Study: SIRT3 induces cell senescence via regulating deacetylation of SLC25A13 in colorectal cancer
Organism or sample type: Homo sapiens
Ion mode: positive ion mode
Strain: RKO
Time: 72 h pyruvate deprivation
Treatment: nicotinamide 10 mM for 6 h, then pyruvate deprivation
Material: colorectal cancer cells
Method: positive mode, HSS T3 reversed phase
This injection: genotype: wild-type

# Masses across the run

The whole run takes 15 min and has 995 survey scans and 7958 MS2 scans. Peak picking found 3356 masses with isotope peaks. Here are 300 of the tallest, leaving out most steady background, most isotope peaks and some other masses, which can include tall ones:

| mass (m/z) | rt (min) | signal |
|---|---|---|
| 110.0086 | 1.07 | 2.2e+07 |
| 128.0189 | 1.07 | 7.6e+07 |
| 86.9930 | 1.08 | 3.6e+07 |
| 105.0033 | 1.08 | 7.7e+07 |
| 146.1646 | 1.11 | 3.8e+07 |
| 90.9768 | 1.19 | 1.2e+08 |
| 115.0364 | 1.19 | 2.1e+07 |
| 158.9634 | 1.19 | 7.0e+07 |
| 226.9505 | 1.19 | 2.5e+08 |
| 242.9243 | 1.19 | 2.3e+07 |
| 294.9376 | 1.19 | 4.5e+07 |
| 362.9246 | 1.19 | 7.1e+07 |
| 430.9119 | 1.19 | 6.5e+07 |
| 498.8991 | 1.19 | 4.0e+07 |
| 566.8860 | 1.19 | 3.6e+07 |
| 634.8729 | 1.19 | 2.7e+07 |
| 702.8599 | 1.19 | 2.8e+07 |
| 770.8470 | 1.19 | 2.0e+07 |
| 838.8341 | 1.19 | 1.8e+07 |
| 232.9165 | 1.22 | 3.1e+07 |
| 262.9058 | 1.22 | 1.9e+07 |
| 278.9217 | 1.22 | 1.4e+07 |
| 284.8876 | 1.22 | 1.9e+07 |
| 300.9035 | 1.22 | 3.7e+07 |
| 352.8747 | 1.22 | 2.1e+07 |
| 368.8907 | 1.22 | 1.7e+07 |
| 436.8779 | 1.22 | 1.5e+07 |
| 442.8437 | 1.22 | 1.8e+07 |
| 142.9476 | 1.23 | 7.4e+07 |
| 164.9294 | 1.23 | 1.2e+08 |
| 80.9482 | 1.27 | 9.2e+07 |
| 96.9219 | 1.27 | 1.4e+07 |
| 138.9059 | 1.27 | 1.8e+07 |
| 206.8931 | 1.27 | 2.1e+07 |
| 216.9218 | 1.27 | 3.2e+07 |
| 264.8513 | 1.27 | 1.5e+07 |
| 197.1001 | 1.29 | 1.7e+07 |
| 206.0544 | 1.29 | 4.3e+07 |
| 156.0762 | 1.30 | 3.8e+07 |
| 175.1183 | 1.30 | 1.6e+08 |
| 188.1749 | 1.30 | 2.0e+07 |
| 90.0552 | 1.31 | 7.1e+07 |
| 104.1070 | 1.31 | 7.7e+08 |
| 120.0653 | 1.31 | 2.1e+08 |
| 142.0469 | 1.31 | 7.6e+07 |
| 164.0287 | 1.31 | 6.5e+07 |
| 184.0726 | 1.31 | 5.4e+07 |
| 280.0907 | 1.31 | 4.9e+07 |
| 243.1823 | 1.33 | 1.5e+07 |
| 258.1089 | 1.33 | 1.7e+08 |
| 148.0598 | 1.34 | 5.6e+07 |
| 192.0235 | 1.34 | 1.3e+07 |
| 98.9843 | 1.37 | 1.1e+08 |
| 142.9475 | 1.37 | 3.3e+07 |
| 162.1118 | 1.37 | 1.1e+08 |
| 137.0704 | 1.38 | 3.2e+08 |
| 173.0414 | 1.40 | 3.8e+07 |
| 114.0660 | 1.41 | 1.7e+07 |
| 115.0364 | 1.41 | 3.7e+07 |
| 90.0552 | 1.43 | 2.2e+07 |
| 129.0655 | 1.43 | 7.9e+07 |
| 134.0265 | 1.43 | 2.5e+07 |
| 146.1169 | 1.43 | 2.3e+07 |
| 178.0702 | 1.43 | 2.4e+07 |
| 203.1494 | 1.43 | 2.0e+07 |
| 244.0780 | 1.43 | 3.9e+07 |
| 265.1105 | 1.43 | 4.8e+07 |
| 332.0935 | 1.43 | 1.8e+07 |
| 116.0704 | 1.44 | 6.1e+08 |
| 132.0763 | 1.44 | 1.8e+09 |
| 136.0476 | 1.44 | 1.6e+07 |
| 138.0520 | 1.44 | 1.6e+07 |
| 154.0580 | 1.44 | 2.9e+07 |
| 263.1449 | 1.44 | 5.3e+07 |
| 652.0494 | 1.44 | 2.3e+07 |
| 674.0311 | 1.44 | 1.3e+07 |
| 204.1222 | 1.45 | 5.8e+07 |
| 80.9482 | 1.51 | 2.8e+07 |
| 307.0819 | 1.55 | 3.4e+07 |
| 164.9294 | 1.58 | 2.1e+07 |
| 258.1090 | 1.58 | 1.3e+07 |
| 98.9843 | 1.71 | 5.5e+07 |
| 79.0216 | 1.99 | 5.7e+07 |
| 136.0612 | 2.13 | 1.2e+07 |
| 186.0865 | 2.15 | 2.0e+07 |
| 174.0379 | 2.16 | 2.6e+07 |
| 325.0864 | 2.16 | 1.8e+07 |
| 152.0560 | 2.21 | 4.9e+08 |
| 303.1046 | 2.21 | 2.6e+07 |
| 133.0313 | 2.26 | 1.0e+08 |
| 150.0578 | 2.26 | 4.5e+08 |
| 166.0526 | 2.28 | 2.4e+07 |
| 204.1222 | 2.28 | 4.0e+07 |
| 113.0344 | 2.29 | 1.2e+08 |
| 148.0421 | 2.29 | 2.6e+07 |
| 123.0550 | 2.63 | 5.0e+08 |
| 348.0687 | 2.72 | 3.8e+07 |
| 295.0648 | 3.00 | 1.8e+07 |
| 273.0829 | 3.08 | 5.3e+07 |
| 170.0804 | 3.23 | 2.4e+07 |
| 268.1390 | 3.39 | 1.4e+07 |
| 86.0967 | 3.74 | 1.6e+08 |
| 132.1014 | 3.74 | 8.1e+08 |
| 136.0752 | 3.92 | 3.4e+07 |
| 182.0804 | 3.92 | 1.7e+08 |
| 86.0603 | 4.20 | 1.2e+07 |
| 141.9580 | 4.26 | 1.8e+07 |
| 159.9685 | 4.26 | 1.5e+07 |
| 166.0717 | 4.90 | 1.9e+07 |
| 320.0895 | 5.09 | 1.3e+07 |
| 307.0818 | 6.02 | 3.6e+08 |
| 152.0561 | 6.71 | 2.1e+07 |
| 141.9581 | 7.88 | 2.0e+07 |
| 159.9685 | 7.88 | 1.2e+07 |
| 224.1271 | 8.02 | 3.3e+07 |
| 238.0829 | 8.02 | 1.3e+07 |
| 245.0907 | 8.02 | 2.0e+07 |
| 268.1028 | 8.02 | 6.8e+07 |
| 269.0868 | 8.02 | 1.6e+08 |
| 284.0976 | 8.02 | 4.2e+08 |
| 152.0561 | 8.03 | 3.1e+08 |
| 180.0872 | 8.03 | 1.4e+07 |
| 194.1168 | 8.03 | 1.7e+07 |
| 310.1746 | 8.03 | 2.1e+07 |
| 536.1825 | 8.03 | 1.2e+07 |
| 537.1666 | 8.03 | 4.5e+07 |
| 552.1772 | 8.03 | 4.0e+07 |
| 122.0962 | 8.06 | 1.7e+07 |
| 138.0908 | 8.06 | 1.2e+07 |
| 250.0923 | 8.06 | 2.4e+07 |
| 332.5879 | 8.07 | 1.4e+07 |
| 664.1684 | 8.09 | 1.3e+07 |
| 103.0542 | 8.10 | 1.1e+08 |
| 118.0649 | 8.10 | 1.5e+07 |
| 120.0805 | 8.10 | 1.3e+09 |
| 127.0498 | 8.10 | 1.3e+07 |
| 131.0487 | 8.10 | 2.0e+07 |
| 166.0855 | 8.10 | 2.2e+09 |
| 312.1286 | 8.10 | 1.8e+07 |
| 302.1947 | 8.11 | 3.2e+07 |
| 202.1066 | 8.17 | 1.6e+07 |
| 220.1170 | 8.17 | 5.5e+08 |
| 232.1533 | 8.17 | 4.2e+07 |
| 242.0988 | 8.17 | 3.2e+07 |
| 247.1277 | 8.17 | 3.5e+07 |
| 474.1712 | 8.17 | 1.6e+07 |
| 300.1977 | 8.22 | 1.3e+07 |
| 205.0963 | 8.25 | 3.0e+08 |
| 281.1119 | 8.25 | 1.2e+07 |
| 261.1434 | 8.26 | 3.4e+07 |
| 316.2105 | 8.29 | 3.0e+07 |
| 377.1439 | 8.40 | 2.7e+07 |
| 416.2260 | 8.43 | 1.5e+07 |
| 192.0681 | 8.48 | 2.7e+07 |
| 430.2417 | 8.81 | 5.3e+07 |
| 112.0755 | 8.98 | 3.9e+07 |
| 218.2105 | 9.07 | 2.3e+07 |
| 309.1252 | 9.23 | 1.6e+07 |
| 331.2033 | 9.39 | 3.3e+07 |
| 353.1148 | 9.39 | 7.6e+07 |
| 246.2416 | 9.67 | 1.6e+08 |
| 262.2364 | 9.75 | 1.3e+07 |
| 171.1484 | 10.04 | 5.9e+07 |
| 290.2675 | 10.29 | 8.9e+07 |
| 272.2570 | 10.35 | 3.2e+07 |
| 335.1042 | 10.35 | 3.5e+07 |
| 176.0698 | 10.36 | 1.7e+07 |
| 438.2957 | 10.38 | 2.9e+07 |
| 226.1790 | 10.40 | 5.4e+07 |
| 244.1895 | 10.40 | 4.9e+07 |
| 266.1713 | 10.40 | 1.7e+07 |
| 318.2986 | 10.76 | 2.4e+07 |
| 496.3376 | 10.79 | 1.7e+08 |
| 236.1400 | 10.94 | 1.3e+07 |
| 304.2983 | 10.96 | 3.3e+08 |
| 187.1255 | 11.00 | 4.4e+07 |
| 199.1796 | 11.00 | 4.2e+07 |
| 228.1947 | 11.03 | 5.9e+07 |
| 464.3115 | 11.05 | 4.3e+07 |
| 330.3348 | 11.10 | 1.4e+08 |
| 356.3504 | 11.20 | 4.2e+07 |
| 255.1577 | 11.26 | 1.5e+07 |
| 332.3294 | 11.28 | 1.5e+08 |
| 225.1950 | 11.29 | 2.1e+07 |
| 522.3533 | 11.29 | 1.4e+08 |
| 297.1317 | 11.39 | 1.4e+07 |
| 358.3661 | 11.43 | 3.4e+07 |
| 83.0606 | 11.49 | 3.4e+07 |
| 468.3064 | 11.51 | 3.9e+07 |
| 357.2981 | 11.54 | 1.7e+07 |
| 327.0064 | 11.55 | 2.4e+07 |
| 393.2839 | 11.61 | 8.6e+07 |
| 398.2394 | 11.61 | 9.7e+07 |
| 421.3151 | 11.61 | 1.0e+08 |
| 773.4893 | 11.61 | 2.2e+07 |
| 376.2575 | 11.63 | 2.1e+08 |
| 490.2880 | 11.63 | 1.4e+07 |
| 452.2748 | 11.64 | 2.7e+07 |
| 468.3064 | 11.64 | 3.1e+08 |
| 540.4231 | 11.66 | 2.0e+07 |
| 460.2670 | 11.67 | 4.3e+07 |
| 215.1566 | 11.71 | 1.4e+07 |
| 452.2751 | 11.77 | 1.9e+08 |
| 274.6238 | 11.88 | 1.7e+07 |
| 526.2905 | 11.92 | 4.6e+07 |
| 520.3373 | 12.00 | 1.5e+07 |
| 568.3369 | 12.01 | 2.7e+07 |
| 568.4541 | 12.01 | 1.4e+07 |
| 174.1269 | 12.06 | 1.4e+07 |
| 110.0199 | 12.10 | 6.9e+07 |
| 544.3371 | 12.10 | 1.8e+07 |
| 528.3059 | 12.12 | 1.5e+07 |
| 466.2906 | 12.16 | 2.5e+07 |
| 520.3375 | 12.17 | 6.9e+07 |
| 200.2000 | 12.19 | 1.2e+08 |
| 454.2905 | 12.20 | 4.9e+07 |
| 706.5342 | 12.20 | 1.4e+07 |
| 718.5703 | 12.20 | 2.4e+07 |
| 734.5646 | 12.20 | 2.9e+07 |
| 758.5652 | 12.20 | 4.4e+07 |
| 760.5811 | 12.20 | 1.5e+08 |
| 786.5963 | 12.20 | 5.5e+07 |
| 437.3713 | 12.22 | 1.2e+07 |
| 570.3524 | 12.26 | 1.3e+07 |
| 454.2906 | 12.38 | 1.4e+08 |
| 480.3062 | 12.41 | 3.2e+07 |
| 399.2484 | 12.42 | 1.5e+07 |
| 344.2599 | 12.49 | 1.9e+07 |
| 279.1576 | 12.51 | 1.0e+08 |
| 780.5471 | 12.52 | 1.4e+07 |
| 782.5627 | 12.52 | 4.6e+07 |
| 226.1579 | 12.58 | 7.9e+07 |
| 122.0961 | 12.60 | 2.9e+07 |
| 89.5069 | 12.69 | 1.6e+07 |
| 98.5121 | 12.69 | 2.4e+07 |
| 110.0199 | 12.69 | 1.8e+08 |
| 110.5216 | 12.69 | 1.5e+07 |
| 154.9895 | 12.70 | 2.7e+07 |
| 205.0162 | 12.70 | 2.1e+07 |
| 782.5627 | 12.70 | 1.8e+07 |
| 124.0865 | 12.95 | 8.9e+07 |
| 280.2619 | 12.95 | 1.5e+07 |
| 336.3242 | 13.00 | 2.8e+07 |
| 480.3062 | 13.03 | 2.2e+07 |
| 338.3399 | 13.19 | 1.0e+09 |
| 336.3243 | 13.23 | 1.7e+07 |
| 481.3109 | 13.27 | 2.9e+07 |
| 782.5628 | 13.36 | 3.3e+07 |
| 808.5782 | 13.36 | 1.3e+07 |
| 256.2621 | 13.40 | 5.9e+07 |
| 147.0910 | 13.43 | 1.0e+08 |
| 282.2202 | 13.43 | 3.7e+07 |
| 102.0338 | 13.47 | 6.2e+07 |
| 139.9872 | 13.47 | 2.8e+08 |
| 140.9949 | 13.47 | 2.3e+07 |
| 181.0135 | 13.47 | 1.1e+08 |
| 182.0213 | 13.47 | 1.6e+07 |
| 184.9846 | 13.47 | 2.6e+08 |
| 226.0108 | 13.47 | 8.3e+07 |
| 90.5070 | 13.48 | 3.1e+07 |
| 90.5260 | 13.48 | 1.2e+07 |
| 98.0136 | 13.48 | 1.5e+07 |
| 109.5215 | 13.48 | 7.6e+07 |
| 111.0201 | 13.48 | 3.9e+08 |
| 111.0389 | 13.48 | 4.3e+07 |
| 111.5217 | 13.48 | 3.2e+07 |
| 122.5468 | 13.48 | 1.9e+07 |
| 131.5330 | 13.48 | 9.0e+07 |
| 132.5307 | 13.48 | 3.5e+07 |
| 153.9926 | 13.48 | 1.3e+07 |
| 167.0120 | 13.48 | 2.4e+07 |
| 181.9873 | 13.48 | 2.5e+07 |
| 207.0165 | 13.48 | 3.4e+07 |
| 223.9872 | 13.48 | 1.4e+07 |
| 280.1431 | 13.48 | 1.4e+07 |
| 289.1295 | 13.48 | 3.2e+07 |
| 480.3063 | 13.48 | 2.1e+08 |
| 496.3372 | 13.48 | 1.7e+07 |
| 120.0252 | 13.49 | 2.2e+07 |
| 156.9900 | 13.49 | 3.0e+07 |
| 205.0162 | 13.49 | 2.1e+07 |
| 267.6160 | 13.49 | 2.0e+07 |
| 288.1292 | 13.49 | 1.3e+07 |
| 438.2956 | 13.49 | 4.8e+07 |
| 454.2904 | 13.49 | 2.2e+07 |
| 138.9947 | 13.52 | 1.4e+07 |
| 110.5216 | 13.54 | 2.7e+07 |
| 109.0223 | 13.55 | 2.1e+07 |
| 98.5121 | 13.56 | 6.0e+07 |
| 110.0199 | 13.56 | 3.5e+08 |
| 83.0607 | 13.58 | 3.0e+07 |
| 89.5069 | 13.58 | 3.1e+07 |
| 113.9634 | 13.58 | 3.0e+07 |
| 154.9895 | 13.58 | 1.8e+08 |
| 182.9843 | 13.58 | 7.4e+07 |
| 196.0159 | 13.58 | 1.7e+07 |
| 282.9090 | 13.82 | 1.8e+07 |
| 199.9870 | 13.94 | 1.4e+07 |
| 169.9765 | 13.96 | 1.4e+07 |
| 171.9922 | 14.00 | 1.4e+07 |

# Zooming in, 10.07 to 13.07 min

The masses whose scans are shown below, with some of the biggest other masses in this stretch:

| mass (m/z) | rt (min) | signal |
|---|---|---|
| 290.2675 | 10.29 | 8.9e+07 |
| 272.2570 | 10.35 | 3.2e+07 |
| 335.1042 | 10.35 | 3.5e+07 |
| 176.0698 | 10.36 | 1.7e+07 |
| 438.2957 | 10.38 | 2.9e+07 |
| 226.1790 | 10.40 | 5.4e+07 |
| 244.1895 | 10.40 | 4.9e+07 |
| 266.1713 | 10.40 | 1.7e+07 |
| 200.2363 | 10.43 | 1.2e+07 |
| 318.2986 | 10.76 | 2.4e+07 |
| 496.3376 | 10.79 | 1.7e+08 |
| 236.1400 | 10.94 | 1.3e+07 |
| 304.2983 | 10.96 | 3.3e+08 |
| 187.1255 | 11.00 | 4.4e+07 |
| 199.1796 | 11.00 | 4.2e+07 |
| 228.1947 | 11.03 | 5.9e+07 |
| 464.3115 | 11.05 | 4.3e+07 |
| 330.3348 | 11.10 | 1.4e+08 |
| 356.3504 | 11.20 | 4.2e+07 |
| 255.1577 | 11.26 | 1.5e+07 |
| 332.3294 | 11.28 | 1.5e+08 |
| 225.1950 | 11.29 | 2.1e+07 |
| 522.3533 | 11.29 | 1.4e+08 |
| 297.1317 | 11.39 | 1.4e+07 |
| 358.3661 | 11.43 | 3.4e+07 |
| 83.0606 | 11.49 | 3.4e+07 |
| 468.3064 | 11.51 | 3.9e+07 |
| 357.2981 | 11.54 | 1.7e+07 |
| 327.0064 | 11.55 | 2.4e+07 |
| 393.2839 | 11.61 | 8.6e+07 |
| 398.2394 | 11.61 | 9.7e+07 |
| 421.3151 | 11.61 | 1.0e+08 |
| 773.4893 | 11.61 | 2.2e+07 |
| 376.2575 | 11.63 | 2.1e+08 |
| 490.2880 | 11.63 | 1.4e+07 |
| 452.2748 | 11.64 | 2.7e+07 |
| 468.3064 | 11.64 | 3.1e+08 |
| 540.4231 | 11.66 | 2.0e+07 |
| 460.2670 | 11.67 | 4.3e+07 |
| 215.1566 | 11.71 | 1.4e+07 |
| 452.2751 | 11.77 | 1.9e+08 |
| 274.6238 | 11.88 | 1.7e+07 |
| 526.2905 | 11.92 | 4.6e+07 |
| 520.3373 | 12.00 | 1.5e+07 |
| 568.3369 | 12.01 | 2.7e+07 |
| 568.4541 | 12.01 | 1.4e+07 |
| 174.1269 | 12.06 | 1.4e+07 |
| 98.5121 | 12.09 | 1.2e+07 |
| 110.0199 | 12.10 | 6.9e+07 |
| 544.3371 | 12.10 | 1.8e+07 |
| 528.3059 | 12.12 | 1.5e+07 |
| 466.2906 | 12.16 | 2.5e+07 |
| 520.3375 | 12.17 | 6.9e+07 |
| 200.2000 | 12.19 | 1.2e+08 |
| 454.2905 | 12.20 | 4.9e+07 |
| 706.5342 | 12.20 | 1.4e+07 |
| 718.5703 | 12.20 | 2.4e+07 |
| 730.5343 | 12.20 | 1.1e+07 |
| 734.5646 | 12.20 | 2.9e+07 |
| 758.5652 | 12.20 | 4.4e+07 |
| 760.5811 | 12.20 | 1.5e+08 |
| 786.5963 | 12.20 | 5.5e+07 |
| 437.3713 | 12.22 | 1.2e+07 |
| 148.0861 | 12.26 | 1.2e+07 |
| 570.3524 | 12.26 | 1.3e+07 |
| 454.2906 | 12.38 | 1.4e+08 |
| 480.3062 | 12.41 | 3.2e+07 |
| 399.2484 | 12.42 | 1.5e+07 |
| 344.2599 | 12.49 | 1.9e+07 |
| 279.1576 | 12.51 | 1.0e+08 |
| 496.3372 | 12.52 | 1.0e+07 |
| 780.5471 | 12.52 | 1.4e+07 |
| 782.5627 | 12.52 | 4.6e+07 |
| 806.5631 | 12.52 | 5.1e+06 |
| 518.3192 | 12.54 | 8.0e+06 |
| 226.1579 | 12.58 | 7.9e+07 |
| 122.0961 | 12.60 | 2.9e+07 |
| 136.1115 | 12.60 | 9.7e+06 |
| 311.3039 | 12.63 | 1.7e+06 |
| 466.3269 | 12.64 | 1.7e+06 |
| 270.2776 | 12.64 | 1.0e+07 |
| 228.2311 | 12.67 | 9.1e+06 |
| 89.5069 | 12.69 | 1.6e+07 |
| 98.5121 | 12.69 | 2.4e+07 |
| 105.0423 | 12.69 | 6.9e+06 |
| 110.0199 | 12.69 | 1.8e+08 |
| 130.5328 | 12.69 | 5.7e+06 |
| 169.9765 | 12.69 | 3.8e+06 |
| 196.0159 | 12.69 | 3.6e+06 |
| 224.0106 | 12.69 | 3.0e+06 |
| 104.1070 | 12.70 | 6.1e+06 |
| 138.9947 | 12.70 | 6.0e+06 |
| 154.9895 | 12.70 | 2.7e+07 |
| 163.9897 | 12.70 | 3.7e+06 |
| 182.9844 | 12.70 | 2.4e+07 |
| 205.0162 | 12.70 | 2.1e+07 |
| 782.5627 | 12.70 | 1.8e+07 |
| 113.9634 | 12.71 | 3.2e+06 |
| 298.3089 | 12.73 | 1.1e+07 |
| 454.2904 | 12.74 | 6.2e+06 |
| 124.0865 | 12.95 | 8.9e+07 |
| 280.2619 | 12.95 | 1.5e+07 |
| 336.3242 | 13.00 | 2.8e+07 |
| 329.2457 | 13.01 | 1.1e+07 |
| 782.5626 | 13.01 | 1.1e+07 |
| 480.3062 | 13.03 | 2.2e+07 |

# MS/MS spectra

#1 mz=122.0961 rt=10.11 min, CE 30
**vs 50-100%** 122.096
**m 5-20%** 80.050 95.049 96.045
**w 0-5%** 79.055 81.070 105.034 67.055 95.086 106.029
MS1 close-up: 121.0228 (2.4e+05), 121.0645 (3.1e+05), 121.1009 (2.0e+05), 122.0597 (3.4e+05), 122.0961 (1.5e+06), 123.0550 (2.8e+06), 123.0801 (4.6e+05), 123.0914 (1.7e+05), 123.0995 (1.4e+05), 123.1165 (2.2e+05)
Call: C8H12N+; most likely C8H11N as [M+H]+. No structure assigned.
Peak formulas, by exact mass:
122.096 C8H12N+ (precursor)
95.086 C7H11+
81.070 C6H9+
80.050 C5H6N+
79.055 C6H7+
67.055 C5H7+

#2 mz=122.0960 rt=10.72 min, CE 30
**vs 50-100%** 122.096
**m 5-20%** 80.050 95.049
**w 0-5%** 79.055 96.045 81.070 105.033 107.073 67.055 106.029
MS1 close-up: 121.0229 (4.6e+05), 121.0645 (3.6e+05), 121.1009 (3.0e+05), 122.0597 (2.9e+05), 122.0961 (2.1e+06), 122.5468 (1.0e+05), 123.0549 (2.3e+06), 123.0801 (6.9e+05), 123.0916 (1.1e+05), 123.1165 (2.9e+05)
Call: C8H12N+; most likely C8H11N as [M+H]+. No structure assigned.
Peak formulas, by exact mass:
122.096 C8H12N+ (precursor)
107.073 C7H9N+•
81.070 C6H9+
80.050 C5H6N+
79.055 C6H7+
67.055 C5H7+

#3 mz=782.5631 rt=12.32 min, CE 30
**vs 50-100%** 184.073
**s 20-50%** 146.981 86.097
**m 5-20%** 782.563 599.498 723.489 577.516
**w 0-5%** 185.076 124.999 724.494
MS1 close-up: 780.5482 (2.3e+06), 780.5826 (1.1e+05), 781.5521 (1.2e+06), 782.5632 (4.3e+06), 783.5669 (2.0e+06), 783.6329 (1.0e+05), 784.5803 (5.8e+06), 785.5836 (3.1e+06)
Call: Composition C42H82NNaO8P+; not identified further.
Peak formulas, by exact mass:
782.563 C42H82NNaO8P+ (precursor)
577.516 C35H70NaO4+
146.981 C2H5NaO4P+
86.097 C5H12N+

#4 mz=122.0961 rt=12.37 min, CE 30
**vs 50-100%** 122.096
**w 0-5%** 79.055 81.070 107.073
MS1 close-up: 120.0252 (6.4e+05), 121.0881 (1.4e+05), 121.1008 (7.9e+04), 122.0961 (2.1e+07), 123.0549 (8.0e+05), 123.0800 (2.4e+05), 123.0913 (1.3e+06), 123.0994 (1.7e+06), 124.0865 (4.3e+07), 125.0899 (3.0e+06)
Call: Composition C8H12N+; not identified further.
Peak formulas, by exact mass:
122.096 C8H12N+ (precursor)
107.073 C7H9N+•
81.070 C6H9+
79.055 C6H7+

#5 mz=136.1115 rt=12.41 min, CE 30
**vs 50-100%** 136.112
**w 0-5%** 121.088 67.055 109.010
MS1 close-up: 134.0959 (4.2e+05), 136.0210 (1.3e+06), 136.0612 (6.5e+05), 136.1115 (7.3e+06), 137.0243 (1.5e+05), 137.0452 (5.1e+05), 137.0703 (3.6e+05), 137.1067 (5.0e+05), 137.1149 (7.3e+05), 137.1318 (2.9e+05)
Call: Composition C9H14N+; not identified further.
Peak formulas, by exact mass:
136.112 C9H14N+ (precursor)
121.088 C8H11N+•
67.055 C5H7+

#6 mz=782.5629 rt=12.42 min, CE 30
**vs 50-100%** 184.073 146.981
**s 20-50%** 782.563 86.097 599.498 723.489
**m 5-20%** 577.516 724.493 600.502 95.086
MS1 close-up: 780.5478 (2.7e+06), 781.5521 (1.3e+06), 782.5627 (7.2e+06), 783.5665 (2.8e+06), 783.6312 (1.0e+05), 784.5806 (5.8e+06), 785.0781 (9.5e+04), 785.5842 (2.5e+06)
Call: Composition C42H82NNaO8P+; not identified further. Likely class: Glycerophospholipids.
Peak formulas, by exact mass:
782.563 C42H82NNaO8P+ (precursor)
577.516 C35H70NaO4+
146.981 C2H5NaO4P+
95.086 C7H11+
86.097 C5H12N+

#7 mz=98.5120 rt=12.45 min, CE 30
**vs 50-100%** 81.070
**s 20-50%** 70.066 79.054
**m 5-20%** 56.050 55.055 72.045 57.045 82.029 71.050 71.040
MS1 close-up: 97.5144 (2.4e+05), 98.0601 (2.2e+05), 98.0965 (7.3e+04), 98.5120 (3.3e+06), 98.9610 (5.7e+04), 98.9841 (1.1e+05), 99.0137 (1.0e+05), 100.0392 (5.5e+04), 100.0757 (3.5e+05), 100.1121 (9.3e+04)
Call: No formula scored well. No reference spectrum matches.

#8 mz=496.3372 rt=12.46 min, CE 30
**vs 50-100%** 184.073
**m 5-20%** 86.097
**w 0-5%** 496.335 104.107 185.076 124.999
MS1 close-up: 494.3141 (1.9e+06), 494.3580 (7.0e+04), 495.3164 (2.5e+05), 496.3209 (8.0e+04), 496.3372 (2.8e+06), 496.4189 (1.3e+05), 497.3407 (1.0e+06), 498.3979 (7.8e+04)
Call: Fragments are those of a lysophosphatidylcholine. Mass fits LPC 16:0, C24H50NO7P, as [M+H]+. Branching and the place of the chain on the backbone are not determined.
Peak formulas, by exact mass:
496.335 C24H51NO7P+ (precursor)
184.073 C5H15NO4P+
86.097 C5H12N+

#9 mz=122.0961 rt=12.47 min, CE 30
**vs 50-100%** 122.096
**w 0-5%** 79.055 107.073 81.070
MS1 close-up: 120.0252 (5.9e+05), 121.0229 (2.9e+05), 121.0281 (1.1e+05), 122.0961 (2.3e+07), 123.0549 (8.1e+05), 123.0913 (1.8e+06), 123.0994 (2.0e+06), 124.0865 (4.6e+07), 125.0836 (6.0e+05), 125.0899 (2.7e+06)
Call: Composition C8H12N+; not identified further. Likely class: Pyridines and derivatives.
Peak formulas, by exact mass:
122.096 C8H12N+ (precursor)
107.073 C7H9N+•
81.070 C6H9+
79.055 C6H7+

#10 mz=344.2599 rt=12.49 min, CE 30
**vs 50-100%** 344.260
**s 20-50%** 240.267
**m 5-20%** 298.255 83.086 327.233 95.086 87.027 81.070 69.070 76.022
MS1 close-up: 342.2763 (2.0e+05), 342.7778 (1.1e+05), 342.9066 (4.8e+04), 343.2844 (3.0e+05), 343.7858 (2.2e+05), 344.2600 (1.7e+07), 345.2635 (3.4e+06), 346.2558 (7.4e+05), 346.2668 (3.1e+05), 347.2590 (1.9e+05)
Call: C19H38NO2S+; most likely C19H37NO2S as [M+H]+. No structure assigned.
Peak formulas, by exact mass:
344.260 C19H38NO2S+ (precursor)
240.267 C16H34N+
95.086 C7H11+
87.027 C4H7S+
83.086 C6H11+
81.070 C6H9+
76.022 C2H6NS+
69.070 C5H9+
Possible structures for C19H37NO2S [M+H]+ (probability):
0.21 CCCCCCCCCCCCCCCC1NC(C(=O)O)CS1 (in silico)
0.79 something else

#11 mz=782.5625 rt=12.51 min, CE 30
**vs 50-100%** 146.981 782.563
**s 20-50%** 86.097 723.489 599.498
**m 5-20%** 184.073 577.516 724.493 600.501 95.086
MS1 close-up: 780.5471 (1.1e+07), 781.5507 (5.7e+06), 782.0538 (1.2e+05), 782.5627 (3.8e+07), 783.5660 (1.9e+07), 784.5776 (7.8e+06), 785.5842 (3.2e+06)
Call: [M+Na]+ of PC 34:1, C42H82NO8P.
Peak formulas, by exact mass:
782.563 C42H82NNaO8P+ (precursor)
577.516 C35H70NaO4+
146.981 C2H5NaO4P+
95.086 C7H11+
86.097 C5H12N+

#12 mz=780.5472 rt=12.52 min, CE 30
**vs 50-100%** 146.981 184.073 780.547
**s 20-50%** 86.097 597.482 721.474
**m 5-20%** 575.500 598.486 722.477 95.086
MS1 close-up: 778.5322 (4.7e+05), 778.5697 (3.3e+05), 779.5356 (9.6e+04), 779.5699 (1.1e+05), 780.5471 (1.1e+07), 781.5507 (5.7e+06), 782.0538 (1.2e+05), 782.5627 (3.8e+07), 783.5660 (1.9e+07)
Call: C42H80NNaO8P+; most likely C42H80NO8P as [M+Na]+. No structure assigned.
Peak formulas, by exact mass:
780.547 C42H80NNaO8P+ (precursor)
575.500 C35H68NaO4+
146.981 C2H5NaO4P+
95.086 C7H11+
86.097 C5H12N+

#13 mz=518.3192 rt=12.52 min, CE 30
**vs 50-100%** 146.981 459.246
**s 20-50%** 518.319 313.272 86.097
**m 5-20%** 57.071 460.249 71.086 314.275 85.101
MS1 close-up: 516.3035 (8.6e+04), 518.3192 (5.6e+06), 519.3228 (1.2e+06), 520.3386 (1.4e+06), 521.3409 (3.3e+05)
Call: Appears at about the same time as scan 8, and the two masses fit one molecule, C24H50NO7P, as [M+H]+ there and [M+Na]+ here. [M+Na]+ of LPC 16:0, C24H50NO7P.
Peak formulas, by exact mass:
518.319 C24H50NNaO7P+ (precursor)
146.981 C2H5NaO4P+
86.097 C5H12N+
85.101 C6H13+
71.086 C5H11+
57.071 C4H9+

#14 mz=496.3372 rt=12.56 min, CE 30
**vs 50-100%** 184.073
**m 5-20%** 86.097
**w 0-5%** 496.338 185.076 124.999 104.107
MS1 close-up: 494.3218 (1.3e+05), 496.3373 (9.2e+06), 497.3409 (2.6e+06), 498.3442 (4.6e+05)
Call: Lipid: LPC 16:0 (C24H50NO7P, [M+H]+).
Peak formulas, by exact mass:
496.338 C24H51NO7P+ (precursor)
184.073 C5H15NO4P+
86.097 C5H12N+

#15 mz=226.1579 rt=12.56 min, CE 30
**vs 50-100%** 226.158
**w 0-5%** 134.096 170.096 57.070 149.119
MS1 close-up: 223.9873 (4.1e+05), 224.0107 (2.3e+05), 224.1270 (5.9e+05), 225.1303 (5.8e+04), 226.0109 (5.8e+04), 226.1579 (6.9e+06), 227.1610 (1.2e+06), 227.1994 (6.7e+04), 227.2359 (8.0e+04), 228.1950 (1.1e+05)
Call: Composition C16H20N+; not identified further.
Peak formulas, by exact mass:
226.158 C16H20N+ (precursor)
170.096 C12H12N+
149.119 C10H15N+•
134.096 C9H12N+
57.070 C4H9+

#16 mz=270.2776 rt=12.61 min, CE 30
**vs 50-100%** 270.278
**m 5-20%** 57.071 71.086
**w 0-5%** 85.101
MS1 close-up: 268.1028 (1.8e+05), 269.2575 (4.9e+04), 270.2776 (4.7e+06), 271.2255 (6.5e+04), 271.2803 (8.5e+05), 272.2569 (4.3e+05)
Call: Composition C17H36NO+; not identified further.
Peak formulas, by exact mass:
270.278 C17H36NO+ (precursor)
85.101 C6H13+
71.086 C5H11+
57.071 C4H9+

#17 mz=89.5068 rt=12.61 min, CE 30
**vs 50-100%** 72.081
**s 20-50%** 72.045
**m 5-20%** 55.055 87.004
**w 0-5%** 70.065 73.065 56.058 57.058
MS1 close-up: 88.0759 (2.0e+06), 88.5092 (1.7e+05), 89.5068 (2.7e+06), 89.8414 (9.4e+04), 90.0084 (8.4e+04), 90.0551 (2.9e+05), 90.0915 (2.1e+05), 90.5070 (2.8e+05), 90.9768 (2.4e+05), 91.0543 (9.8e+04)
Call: No formula scored well. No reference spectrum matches.

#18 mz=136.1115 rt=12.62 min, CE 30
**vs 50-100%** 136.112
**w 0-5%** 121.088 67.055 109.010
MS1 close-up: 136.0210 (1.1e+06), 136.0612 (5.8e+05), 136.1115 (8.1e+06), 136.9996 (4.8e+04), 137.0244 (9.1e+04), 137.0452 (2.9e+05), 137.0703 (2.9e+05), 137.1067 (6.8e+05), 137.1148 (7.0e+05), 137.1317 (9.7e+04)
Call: Composition C9H14N+; not identified further.
Peak formulas, by exact mass:
136.112 C9H14N+ (precursor)
121.088 C8H11N+•
67.055 C5H7+

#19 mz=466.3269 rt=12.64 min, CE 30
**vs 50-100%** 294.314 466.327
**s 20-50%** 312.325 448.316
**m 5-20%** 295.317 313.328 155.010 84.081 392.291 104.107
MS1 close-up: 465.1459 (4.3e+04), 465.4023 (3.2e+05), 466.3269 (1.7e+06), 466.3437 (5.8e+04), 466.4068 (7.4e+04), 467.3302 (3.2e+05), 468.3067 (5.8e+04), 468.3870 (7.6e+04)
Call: Composition C23H49NO6P+; not identified further.

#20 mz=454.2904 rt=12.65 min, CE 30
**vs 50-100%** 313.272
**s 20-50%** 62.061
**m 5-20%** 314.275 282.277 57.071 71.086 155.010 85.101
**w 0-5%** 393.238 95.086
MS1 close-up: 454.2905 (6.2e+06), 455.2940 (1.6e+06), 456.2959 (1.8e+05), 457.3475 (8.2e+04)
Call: LPE 16:0, C21H44NO7P, [M+H]+; lysophosphatidylethanolamine by its class-specific fragments.
Peak formulas, by exact mass:
155.010 C3H8O5P+
95.086 C7H11+
85.101 C6H13+
71.086 C5H11+
62.061 C2H8NO+
57.071 C4H9+

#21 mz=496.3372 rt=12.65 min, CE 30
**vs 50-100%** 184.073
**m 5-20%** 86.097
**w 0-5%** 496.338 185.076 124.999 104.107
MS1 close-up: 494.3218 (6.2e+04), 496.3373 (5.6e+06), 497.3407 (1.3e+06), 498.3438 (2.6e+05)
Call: [M+H]+ of LPC 16:0, C24H50NO7P (rule-based lipid annotation).
Peak formulas, by exact mass:
496.338 C24H51NO7P+ (precursor)
184.073 C5H15NO4P+
86.097 C5H12N+

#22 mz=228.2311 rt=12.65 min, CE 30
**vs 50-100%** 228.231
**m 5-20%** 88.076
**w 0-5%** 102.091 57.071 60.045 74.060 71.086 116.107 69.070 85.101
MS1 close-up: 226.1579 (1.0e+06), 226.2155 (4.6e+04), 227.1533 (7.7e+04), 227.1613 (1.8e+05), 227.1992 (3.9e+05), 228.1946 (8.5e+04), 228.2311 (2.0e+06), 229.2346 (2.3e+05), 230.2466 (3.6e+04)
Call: [M+H]+ of C14H29NO: Tetradecanamide, CCCCCCCCCCCCCC(N)=O, or an isomer much like it. Likely class: Fatty Acyls.
Peak formulas, by exact mass:
228.231 C14H30NO+ (precursor)
116.107 C6H14NO+
102.091 C5H12NO+
88.076 C4H10NO+
85.101 C6H13+
74.060 C3H8NO+
71.086 C5H11+
69.070 C5H9+
60.045 C2H6NO+
57.071 C4H9+

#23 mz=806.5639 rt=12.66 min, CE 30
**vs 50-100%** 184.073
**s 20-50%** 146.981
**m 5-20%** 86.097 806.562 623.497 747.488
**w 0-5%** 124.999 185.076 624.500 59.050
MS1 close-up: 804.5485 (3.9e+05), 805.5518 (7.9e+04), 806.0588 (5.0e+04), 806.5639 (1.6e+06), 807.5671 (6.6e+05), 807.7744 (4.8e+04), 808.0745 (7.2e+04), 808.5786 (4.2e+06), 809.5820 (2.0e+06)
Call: [M+H]+ of PC 38:6, C46H80NO8P.
Peak formulas, by exact mass:
806.562 C46H81NO8P+ (precursor)
184.073 C5H15NO4P+
124.999 C2H6O4P+
86.097 C5H12N+

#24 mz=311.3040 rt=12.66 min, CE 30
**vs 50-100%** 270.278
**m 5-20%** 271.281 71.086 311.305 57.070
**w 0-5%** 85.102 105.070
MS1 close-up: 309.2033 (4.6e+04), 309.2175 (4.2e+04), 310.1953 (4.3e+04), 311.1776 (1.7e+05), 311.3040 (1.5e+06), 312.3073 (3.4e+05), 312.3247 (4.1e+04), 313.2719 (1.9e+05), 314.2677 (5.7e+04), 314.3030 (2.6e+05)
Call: Ion formula probably C19H39N2O+. Another ion of the same compound would help confirm this.

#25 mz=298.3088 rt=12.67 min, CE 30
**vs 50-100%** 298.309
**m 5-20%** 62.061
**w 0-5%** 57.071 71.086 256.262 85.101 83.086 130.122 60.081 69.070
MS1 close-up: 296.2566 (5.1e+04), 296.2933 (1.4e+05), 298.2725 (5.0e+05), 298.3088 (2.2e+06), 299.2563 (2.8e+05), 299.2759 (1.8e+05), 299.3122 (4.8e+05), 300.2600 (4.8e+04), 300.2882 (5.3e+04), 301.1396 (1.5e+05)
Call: Composition C19H40NO+; not identified further.
Peak formulas, by exact mass:
298.309 C19H40NO+ (precursor)
256.262 C16H34NO+
130.122 C7H16NO+
85.101 C6H13+
83.086 C6H11+
71.086 C5H11+
69.070 C5H9+
62.061 C2H8NO+
60.081 C3H10N+
57.071 C4H9+
Possible structures for C19H39NO [M+H]+ (probability):
0.07 2-(heptadec-1-enylamino)ethanol, CCCCCCCCCCCCCCCC=CNCCO
0.03 2-(heptadec-1-en-2-ylamino)ethanol, C=C(CCCCCCCCCCCCCCC)NCCO
0.90 something else

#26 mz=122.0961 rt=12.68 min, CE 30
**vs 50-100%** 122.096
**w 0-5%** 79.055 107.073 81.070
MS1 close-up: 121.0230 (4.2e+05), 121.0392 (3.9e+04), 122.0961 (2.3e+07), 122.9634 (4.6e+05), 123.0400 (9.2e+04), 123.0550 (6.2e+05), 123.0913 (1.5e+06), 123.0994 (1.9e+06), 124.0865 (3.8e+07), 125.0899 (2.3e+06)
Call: Composition C8H12N+; not identified further.
Peak formulas, by exact mass:
122.096 C8H12N+ (precursor)
107.073 C7H9N+•
81.070 C6H9+
79.055 C6H7+

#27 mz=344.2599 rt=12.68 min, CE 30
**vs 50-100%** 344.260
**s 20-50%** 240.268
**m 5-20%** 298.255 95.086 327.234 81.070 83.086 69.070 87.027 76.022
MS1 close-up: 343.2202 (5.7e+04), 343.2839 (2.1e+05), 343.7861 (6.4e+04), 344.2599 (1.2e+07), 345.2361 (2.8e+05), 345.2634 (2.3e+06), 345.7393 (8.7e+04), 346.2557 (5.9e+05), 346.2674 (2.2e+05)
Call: C19H38NO2S+; most likely C19H37NO2S as [M+H]+. No structure assigned.
Peak formulas, by exact mass:
344.260 C19H38NO2S+ (precursor)
240.268 C16H34N+
95.086 C7H11+
87.027 C4H7S+
83.086 C6H11+
81.070 C6H9+
76.022 C2H6NS+
69.070 C5H9+
Possible structures for C19H37NO2S [M+H]+ (probability):
0.21 CCCCCCCCCCCCCCCC1NC(C(=O)O)CS1 (in silico)
0.79 something else

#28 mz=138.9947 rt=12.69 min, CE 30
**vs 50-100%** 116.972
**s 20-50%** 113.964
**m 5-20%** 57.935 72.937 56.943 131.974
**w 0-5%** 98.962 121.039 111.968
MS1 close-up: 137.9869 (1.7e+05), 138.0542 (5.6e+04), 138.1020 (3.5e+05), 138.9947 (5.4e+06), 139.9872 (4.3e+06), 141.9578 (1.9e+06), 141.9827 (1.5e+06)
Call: Reads as inorganic or metal-containing ion.

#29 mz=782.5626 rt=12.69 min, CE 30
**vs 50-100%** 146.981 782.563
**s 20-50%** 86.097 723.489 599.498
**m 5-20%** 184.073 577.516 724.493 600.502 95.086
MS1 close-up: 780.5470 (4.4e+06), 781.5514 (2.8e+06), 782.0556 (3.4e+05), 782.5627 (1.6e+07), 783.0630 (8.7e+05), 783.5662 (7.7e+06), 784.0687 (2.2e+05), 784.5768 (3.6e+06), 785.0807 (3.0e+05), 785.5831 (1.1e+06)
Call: [M+Na]+ of PC 34:1, C42H82NO8P.
Peak formulas, by exact mass:
782.563 C42H82NNaO8P+ (precursor)
577.516 C35H70NaO4+
146.981 C2H5NaO4P+
95.086 C7H11+
86.097 C5H12N+

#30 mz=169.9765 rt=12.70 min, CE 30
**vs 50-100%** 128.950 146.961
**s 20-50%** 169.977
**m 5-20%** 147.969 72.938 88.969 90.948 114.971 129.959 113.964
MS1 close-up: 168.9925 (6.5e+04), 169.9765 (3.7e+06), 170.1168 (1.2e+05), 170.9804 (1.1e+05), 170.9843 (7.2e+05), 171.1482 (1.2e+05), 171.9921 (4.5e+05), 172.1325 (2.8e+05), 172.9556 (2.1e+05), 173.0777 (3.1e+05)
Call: Reads as inorganic or metal-containing ion.

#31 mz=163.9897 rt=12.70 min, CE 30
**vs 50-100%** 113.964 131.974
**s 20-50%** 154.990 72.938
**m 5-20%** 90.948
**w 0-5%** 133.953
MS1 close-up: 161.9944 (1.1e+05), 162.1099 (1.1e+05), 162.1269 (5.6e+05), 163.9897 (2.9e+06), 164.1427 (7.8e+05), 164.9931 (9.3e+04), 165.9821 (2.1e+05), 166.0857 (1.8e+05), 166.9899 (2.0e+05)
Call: Reads as inorganic or metal-containing ion.

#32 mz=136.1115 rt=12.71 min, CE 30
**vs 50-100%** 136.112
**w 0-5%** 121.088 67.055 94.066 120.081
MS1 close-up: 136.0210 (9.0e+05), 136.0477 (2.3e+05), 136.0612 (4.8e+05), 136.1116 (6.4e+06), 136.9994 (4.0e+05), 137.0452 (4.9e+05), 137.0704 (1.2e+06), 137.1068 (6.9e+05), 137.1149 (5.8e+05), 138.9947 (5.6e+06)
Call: Composition C9H14N+; not identified further.
Peak formulas, by exact mass:
136.112 C9H14N+ (precursor)
121.088 C8H11N+•
120.081 C8H10N+
94.066 C6H8N+
67.055 C5H7+

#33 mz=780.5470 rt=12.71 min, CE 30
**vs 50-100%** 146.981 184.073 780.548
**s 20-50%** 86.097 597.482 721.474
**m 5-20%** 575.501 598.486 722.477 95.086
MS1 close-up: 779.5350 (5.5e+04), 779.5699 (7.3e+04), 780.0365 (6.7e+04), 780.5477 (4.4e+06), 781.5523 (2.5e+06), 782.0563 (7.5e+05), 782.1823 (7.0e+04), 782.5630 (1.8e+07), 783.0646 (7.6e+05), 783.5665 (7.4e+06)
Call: C42H80NNaO8P+; most likely C42H80NO8P as [M+Na]+. No structure assigned.
Peak formulas, by exact mass:
780.548 C42H80NNaO8P+ (precursor)
575.501 C35H68NaO4+
146.981 C2H5NaO4P+
95.086 C7H11+
86.097 C5H12N+

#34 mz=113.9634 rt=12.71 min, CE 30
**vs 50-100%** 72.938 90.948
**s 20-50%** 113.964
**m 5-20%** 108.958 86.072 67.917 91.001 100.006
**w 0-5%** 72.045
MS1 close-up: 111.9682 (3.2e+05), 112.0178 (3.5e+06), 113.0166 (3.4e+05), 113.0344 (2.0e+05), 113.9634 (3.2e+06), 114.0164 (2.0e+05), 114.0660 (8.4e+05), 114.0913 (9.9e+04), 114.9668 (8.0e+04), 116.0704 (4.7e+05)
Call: Reads as iron adduct ion (FeC2H4NO+).

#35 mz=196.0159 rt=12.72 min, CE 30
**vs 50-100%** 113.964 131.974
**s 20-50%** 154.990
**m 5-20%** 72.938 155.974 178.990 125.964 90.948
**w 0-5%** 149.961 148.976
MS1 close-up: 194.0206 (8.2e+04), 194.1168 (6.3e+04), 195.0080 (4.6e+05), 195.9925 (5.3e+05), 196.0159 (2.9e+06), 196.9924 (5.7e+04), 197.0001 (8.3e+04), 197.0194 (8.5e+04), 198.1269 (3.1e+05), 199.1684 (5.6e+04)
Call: Reads as inorganic or metal-containing ion.

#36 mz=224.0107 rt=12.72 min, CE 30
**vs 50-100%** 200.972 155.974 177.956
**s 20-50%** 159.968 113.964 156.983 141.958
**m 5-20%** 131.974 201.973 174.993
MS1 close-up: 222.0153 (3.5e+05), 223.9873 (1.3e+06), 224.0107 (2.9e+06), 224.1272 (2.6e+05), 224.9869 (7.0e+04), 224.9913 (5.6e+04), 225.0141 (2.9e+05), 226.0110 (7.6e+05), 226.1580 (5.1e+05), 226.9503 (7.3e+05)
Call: Reads as inorganic or metal-containing ion.

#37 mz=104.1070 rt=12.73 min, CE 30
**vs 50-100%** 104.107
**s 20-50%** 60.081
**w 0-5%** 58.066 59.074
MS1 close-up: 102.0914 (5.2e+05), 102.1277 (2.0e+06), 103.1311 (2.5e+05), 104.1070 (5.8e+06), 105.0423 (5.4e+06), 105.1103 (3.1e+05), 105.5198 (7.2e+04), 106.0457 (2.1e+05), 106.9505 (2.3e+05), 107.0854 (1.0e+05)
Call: Composition C5H14NO+; not identified further. Possibly formed in the source.
Peak formulas, by exact mass:
104.107 C5H14NO+ (precursor)
60.081 C3H10N+
58.066 C3H8N+

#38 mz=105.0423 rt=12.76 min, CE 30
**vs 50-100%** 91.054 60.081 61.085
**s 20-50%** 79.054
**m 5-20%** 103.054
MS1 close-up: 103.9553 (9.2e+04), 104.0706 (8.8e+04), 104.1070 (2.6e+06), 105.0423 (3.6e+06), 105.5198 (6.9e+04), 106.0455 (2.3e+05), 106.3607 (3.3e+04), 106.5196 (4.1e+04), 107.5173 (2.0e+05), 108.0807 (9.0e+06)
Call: No formula scored well. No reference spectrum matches.

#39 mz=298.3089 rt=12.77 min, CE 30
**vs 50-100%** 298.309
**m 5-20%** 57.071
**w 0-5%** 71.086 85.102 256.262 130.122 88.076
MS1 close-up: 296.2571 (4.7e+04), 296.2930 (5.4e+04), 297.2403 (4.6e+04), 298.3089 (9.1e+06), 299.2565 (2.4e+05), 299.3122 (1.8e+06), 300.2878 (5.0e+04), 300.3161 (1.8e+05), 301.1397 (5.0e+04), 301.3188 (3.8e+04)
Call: C19H40NO+; most likely C19H39NO as [M+H]+. No structure assigned.
Peak formulas, by exact mass:
298.309 C19H40NO+ (precursor)
130.122 C7H16NO+
88.076 C4H10NO+
85.102 C6H13+
71.086 C5H11+
57.071 C4H9+

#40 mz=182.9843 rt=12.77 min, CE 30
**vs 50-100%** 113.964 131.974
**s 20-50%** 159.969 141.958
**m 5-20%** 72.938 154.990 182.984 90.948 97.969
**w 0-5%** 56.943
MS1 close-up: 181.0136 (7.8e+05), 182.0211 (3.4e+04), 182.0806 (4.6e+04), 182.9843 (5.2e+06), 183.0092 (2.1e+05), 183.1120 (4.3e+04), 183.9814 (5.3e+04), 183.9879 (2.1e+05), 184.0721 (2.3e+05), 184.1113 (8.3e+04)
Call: Reads as inorganic or metal-containing ion.

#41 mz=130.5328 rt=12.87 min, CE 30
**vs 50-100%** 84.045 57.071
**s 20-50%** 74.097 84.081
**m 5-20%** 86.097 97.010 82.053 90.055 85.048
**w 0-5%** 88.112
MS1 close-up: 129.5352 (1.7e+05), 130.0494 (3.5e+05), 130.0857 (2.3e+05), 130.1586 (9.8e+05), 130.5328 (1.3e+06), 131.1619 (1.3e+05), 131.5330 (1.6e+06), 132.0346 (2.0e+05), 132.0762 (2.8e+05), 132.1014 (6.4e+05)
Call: No formula scored well. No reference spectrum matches. The spectrum may be mixed.

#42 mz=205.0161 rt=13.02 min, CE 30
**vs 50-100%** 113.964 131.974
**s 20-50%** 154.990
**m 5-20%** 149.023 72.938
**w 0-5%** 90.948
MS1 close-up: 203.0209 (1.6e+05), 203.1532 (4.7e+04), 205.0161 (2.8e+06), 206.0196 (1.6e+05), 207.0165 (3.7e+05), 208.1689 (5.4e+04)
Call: Reads as inorganic or metal-containing ion.

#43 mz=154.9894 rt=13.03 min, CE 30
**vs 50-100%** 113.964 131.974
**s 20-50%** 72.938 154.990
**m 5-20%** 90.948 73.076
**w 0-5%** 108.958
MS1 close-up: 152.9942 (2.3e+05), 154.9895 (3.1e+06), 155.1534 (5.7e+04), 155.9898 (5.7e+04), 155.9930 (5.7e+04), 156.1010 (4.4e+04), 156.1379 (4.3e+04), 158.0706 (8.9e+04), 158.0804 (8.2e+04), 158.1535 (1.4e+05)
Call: Reads as inorganic or metal-containing ion.

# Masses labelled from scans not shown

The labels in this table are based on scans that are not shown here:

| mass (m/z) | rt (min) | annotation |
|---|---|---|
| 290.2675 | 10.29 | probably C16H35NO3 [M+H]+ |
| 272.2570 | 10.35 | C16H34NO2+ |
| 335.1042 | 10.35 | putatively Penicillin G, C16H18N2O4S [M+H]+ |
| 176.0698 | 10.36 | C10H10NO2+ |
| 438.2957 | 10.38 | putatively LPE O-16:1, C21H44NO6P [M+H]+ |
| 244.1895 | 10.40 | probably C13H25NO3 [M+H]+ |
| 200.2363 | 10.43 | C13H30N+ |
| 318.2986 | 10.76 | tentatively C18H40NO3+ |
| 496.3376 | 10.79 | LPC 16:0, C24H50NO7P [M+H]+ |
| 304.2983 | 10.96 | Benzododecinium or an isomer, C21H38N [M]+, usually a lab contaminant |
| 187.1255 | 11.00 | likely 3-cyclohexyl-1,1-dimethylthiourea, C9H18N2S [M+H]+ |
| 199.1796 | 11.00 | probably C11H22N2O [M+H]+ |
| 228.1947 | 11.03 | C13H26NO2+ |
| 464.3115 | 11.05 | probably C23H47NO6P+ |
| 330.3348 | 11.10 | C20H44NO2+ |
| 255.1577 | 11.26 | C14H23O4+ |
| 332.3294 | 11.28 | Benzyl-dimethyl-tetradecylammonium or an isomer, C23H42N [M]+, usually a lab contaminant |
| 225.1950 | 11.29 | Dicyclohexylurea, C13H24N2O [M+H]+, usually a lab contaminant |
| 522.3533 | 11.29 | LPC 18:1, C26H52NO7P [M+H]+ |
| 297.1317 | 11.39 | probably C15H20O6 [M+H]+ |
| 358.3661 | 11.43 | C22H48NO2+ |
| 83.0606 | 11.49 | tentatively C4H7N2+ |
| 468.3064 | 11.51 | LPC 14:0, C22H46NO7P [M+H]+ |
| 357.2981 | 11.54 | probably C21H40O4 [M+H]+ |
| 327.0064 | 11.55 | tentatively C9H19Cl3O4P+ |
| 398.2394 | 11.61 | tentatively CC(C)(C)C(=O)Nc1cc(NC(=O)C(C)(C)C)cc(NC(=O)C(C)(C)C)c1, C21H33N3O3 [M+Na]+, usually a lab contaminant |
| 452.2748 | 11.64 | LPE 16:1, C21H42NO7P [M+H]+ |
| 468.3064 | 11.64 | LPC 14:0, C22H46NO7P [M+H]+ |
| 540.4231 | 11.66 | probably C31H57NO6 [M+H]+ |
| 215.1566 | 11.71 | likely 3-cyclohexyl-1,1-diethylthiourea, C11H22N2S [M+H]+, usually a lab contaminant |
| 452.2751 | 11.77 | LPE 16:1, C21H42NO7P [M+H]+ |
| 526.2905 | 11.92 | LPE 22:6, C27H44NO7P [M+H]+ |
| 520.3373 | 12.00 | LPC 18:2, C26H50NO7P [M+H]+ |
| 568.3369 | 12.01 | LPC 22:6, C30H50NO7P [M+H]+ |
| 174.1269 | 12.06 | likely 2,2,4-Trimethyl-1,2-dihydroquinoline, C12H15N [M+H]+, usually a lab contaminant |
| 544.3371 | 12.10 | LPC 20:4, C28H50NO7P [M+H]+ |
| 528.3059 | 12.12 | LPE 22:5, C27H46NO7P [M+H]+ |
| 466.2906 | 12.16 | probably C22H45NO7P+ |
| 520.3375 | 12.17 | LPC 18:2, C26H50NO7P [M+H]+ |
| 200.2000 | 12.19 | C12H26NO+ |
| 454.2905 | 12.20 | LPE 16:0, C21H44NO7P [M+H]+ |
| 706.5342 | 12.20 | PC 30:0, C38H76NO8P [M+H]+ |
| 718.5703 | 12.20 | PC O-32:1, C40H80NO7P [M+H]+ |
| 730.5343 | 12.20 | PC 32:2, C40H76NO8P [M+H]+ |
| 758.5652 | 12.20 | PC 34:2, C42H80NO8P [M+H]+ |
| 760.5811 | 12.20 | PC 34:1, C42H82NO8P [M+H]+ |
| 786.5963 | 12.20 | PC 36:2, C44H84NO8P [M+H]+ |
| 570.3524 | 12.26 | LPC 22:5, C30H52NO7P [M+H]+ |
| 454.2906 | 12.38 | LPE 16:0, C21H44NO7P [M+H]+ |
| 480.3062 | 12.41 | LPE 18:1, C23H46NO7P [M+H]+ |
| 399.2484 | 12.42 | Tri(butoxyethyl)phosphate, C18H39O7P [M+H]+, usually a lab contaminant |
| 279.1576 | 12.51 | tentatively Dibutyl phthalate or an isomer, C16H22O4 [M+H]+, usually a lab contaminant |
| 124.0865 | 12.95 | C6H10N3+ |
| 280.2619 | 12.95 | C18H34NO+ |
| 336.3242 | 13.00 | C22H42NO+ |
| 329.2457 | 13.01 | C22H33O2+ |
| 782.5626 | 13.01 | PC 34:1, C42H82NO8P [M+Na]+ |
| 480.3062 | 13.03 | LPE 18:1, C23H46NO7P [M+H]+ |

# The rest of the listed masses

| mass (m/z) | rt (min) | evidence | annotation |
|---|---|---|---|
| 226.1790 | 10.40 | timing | probably [M+H-H2O]+ of the molecule that gives 244.1895 (C13H25NO3) |
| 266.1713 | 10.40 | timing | probably [M+Na]+ of the molecule that gives 244.1895 (C13H25NO3) |
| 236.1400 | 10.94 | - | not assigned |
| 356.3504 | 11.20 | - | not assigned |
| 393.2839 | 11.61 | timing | probably [M+NH4]+ of the molecule that gives 398.2394 (C21H33N3O3), usually a lab contaminant |
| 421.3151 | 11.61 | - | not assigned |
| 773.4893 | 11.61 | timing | probably [2M+Na]+ of the molecule that gives 398.2394 (C21H33N3O3), usually a lab contaminant |
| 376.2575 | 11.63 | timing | probably [M+H]+ of the molecule that gives 398.2394 (C21H33N3O3), usually a lab contaminant |
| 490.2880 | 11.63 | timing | probably [M+Na]+ of the molecule that gives 468.3064 (LPC 14:0) |
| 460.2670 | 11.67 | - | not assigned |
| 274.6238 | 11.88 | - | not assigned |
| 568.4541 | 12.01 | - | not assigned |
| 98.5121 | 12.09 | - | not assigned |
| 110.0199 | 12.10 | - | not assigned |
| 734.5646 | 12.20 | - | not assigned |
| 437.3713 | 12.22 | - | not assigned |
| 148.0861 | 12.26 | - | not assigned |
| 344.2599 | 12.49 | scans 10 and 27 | probably C19H37NO2S [M+H]+ |
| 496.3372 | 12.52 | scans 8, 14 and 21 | LPC 16:0, C24H50NO7P [M+H]+ |
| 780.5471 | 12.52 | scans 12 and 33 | probably C42H80NO8P [M+Na]+ |
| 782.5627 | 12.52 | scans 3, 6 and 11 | PC 34:1, C42H82NO8P [M+Na]+ |
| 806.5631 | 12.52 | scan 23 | PC 38:6, C46H80NO8P [M+H]+ |
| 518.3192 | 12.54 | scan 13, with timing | probably [M+Na]+ of the molecule that gives 496.3372 (LPC 16:0) |
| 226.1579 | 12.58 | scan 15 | C16H20N+ |
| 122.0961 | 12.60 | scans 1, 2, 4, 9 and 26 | probably C8H11N [M+H]+ |
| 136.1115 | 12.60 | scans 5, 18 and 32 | C9H14N+ |
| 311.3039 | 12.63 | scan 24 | tentatively C19H39N2O+ |
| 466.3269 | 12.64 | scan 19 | probably C23H49NO6P+ |
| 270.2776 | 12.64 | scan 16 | C17H36NO+ |
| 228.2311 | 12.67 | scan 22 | Tetradecanamide or an isomer, C14H29NO [M+H]+, usually a lab contaminant |
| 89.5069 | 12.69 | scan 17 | not assigned |
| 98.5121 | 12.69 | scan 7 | not assigned |
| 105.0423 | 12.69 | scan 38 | not assigned |
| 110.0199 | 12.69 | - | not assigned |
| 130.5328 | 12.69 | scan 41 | not assigned |
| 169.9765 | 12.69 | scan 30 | probably an inorganic or metal-containing ion |
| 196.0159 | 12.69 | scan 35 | probably an inorganic or metal-containing ion |
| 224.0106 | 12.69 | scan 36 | probably an inorganic or metal-containing ion |
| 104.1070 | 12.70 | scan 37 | C5H14NO+ |
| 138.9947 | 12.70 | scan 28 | probably an inorganic or metal-containing ion |
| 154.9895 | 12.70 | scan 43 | probably an inorganic or metal-containing ion |
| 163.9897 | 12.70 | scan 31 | probably an inorganic or metal-containing ion |
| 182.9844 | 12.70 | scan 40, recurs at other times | probably an inorganic or metal-containing ion (perhaps background, or a peak's tail) |
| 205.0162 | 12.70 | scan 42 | probably an inorganic or metal-containing ion |
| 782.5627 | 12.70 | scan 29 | PC 34:1, C42H82NO8P [M+Na]+ |
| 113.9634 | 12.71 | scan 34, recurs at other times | probably an iron adduct ion (perhaps background, or a peak's tail) |
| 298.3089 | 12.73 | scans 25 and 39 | probably C19H39NO [M+H]+ |
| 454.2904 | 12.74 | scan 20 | LPE 16:0, C21H44NO7P [M+H]+ |

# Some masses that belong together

- At 10.40 min, 3 masses probably come from one molecule, C13H25NO3: 244.1895 [M+H]+, 266.1713 [M+Na]+ and 226.1790 [M+H-H2O]+.
- At 11.61 min, 4 masses probably come from one molecule, tentatively CC(C)(C)C(=O)Nc1cc(NC(=O)C(C)(C)C)cc(NC(=O)C(C)(C)C)c1 (C21H33N3O3), usually a lab contaminant: 398.2394 [M+Na]+, 376.2575 [M+H]+, 393.2839 [M+NH4]+ and 773.4893 [2M+Na]+.
- At 11.64 min, 2 masses probably come from one molecule, LPC 14:0 (C22H46NO7P): 468.3064 [M+H]+ and 490.2880 [M+Na]+.
- At 12.52 min, 2 masses probably come from one molecule, LPC 16:0 (C24H50NO7P): 496.3372 [M+H]+ and 518.3192 [M+Na]+.